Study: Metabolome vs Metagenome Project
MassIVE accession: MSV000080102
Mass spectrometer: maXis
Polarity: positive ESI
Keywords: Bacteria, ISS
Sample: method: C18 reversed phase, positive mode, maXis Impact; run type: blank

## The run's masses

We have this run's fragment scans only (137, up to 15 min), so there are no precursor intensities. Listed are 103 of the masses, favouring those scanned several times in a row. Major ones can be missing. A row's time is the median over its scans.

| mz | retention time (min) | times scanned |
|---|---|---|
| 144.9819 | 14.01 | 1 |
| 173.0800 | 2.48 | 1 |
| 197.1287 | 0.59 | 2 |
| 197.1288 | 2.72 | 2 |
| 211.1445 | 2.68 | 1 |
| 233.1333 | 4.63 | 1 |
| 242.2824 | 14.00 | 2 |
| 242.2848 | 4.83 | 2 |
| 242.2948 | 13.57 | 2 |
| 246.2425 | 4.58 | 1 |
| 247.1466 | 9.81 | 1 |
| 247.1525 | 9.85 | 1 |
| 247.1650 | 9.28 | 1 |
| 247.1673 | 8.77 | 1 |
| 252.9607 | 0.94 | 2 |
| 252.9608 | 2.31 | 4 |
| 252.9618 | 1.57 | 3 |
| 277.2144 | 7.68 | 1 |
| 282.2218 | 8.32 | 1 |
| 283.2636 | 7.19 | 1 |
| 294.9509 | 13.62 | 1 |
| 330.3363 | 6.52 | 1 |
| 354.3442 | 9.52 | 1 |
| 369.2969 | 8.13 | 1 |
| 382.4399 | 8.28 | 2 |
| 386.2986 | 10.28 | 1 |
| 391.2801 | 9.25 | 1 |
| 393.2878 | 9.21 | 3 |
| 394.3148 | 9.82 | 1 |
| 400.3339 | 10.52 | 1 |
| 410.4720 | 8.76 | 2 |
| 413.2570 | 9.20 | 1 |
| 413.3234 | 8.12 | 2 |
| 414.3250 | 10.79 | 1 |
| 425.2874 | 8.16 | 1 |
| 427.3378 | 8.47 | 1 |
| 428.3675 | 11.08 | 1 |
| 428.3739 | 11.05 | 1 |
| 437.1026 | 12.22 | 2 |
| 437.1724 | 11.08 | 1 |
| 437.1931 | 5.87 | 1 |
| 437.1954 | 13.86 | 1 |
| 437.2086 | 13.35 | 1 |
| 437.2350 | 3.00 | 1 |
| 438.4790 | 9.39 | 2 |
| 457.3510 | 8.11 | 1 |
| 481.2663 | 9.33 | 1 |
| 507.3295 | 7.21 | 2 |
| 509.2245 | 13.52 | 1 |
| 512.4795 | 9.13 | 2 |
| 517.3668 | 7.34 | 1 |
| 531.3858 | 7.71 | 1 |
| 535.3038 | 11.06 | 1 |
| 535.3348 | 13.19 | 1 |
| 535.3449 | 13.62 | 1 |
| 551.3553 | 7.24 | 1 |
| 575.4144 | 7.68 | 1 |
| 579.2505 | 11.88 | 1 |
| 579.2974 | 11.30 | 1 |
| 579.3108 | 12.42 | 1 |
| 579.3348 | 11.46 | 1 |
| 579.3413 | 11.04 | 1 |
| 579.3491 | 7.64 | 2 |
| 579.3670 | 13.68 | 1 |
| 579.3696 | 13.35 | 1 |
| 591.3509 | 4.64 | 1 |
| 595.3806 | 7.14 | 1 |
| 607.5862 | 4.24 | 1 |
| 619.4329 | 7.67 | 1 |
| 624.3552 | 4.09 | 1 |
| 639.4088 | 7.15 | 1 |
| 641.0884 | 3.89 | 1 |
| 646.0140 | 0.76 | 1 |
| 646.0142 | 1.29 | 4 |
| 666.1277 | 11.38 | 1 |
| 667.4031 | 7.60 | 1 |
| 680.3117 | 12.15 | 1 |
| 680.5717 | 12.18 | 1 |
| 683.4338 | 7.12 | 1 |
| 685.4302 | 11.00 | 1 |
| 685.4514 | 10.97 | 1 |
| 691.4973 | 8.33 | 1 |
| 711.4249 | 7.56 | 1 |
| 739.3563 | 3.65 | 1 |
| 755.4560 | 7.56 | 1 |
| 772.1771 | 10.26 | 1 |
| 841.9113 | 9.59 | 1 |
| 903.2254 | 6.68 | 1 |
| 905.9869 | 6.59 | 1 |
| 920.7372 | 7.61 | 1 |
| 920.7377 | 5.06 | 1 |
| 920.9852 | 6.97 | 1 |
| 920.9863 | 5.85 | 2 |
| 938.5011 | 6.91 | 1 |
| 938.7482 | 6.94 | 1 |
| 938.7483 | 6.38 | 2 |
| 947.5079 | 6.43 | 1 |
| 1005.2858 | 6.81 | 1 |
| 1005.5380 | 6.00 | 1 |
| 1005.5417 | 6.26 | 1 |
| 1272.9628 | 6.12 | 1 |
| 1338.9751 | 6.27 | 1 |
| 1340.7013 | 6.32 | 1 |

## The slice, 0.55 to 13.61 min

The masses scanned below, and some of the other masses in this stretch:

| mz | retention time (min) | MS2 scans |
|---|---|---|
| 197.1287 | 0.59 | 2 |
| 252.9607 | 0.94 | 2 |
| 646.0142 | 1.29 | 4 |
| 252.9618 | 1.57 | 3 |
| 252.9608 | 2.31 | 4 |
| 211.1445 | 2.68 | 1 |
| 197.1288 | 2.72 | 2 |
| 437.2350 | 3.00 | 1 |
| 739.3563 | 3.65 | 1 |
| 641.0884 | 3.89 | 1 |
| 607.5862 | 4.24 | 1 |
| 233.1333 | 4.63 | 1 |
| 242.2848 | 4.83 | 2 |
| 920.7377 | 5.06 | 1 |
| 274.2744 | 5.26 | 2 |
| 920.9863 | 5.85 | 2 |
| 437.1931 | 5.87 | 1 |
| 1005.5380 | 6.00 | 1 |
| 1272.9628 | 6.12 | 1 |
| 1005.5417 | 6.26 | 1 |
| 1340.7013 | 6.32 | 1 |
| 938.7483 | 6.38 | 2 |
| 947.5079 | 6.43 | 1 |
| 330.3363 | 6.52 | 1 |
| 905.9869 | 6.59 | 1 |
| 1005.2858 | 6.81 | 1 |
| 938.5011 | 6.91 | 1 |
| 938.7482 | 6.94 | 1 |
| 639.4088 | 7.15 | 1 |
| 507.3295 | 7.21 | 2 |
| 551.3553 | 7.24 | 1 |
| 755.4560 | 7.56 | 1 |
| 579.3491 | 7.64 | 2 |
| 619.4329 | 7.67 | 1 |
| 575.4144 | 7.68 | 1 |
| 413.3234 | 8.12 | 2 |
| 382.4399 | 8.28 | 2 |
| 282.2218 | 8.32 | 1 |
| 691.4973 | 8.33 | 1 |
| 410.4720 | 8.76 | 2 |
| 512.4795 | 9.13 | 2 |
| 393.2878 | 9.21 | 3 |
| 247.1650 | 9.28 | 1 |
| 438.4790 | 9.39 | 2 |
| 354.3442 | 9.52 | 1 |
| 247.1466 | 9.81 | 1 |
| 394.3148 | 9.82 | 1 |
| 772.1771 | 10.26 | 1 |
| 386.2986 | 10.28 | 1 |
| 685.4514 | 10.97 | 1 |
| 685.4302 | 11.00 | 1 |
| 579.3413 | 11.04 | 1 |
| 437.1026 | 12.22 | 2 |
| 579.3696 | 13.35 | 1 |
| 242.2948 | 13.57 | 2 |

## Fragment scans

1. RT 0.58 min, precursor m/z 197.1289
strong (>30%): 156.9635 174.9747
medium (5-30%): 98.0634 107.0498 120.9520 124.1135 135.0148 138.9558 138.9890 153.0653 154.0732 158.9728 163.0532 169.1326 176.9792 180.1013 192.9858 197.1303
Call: Tentative composition C10H17N2O2+. Much of the strong signal is not assigned to this ion.

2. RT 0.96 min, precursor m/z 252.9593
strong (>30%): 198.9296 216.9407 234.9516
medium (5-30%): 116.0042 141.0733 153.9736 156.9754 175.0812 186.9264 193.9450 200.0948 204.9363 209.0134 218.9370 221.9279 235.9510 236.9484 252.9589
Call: Likely inorganic or metal-containing ion.

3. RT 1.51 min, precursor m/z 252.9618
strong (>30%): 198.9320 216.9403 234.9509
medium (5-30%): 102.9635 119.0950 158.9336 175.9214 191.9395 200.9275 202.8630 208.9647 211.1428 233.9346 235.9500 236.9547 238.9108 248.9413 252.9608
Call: Likely inorganic or metal-containing ion.

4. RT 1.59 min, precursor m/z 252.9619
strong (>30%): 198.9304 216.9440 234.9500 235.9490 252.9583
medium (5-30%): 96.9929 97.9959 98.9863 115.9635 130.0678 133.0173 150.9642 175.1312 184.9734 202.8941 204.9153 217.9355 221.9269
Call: Likely inorganic or metal-containing ion.

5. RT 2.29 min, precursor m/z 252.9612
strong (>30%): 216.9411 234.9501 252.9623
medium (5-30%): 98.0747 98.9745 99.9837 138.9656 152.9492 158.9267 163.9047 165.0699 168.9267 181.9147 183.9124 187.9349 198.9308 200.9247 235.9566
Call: Likely inorganic or metal-containing ion.

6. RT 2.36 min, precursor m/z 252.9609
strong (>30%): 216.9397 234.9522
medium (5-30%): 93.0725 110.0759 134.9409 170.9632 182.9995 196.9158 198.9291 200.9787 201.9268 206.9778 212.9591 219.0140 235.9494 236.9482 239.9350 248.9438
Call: Likely inorganic or metal-containing ion.

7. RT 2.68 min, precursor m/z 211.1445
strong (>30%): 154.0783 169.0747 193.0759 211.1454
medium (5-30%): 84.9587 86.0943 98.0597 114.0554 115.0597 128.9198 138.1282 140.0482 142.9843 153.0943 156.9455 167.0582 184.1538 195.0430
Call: Tentative composition C11H19N2O2+. Much of the strong signal is not assigned to this ion.

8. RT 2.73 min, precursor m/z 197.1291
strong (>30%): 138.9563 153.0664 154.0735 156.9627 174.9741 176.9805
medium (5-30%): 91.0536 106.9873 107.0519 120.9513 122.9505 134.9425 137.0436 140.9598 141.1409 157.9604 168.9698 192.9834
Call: Low-mass fragments fit 91.0536 C7H7+.

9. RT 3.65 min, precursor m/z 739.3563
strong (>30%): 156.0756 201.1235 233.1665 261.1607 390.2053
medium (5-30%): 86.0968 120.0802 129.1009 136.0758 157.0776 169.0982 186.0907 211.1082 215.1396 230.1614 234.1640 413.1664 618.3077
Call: Low-mass fragments fit 136.0758 C8H10NO+, 120.0802 C8H10N+, 86.0968 C5H12N+.

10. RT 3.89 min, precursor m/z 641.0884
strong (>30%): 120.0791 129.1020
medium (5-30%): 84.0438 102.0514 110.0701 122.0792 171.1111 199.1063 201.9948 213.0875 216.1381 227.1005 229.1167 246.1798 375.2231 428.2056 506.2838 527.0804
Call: Low-mass fragments fit 84.0438 C4H6NO+.

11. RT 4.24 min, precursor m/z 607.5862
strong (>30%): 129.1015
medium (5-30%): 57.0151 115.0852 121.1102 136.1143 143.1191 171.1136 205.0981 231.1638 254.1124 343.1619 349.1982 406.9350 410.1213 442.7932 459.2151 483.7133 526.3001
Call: Not annotated.

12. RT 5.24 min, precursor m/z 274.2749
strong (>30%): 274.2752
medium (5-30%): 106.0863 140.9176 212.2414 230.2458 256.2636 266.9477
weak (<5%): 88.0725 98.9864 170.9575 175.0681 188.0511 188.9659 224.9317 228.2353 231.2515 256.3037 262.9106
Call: Tentative composition C16H36NO2+.

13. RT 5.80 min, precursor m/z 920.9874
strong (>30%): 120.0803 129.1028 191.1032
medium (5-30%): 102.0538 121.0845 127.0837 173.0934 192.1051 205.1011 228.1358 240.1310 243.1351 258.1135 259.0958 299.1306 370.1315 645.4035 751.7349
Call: Low-mass fragments fit 129.1028 C6H13N2O+, 120.0803 C8H10N+.

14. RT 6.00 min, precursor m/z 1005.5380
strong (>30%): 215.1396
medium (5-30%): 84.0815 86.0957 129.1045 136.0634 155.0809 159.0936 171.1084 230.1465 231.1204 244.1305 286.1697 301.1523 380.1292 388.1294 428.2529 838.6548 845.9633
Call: Low-mass fragments fit 86.0957 C5H12N+, 84.0815 C5H10N+.

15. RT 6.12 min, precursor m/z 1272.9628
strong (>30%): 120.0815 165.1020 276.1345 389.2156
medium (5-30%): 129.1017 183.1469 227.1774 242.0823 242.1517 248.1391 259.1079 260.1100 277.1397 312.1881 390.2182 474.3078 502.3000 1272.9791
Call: Low-mass fragments fit 120.0815 C8H10N+.

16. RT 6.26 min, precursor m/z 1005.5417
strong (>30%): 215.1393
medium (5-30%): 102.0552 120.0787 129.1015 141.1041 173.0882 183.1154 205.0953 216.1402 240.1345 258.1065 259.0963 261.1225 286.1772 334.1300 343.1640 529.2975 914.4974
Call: Low-mass fragments fit 102.0552 C4H8NO2+.

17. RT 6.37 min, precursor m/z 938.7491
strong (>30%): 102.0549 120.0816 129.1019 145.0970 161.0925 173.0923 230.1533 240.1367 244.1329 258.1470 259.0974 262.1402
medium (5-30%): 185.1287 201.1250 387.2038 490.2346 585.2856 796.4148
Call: Low-mass fragments fit 145.0970 C6H13N2O2+, 120.0816 C8H10N+, 102.0549 C4H8NO2+.

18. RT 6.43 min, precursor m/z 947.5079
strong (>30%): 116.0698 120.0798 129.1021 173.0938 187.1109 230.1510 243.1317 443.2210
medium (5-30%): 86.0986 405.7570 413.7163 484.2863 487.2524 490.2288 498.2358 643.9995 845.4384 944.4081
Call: Low-mass fragments fit 120.0798 C8H10N+, 116.0698 C5H10NO2+.

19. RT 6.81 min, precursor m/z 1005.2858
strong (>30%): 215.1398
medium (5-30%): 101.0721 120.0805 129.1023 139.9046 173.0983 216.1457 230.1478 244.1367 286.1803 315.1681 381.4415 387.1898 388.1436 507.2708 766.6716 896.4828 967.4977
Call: Low-mass fragments fit 129.1023 C6H13N2O+, 120.0805 C8H10N+.

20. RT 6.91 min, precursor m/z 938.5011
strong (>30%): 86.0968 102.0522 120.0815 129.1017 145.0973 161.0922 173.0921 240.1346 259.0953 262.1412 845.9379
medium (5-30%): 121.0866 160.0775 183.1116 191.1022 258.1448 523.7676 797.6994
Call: Low-mass fragments fit 120.0815 C8H10N+, 86.0968 C5H12N+.

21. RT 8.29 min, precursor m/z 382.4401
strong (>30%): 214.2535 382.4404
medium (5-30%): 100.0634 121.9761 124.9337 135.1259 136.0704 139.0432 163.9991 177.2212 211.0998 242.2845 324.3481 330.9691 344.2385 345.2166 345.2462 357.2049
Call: Tentative composition C26H56N+.

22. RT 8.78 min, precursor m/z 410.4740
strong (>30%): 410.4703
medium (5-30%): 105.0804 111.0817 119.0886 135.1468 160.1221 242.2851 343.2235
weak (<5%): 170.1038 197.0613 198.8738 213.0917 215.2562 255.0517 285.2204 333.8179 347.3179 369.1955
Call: Tentative composition C28H60N+. A better scan would help confirm this.

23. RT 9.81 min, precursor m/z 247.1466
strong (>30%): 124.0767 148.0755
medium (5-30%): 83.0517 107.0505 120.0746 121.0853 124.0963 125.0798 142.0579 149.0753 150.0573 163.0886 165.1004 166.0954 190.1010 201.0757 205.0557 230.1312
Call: Possibly a dimer of the ion at 124.0767.

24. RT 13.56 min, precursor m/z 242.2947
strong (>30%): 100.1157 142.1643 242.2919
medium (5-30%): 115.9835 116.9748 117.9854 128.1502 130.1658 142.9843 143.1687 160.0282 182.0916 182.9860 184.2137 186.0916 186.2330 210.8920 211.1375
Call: Neutral losses: C4H8 to 186.2330.

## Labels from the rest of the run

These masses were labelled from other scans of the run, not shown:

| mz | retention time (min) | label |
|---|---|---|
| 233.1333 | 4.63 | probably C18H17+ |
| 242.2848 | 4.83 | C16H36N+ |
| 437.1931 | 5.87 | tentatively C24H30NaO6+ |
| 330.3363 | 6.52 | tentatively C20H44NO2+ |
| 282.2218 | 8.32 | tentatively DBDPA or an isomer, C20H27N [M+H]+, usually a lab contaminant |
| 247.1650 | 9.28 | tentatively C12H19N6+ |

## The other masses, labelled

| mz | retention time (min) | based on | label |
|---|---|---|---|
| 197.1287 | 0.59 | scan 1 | tentatively C10H17N2O2+ (the spectrum may be mixed) |
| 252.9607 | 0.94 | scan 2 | probably an inorganic or metal-containing ion |
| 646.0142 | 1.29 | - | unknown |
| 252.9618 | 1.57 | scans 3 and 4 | probably an inorganic or metal-containing ion |
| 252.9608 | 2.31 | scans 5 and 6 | probably an inorganic or metal-containing ion |
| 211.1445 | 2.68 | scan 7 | tentatively C11H19N2O2+ (the spectrum may be mixed) |
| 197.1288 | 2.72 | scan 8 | unknown |
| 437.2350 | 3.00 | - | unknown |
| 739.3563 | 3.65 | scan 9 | unknown |
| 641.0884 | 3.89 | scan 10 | unknown |
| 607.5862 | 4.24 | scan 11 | unknown |
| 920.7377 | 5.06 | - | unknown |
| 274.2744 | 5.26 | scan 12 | tentatively C16H36NO2+ |
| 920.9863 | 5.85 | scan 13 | unknown |
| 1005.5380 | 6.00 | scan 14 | unknown |
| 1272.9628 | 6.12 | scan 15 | unknown |
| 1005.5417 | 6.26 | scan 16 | unknown |
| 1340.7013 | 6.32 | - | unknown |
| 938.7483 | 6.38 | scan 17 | unknown |
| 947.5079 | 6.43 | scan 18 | unknown |
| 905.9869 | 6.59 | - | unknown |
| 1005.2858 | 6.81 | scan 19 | unknown |
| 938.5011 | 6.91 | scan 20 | unknown |
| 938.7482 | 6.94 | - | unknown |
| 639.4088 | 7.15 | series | probably a PEG-type polymer or detergent, in a series 44.026 Da apart in neutral mass |
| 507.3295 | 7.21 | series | probably a PEG-type polymer or detergent, in a series 44.026 Da apart in neutral mass |
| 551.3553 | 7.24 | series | probably a PEG-type polymer or detergent, in a series 44.026 Da apart in neutral mass |
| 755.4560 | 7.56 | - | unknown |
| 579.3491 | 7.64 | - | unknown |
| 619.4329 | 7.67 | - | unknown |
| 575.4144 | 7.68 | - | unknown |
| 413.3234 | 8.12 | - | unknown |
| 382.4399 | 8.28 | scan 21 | tentatively C26H56N+ |
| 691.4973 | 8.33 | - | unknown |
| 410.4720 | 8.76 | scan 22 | tentatively C28H60N+ |
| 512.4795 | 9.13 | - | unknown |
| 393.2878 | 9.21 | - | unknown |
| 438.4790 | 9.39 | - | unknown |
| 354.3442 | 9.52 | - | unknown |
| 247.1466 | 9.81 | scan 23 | unknown |
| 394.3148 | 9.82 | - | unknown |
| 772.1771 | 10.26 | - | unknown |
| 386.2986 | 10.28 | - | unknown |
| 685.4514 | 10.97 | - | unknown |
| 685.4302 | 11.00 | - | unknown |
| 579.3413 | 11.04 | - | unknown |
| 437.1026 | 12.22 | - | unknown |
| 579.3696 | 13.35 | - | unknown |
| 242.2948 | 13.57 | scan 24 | unknown |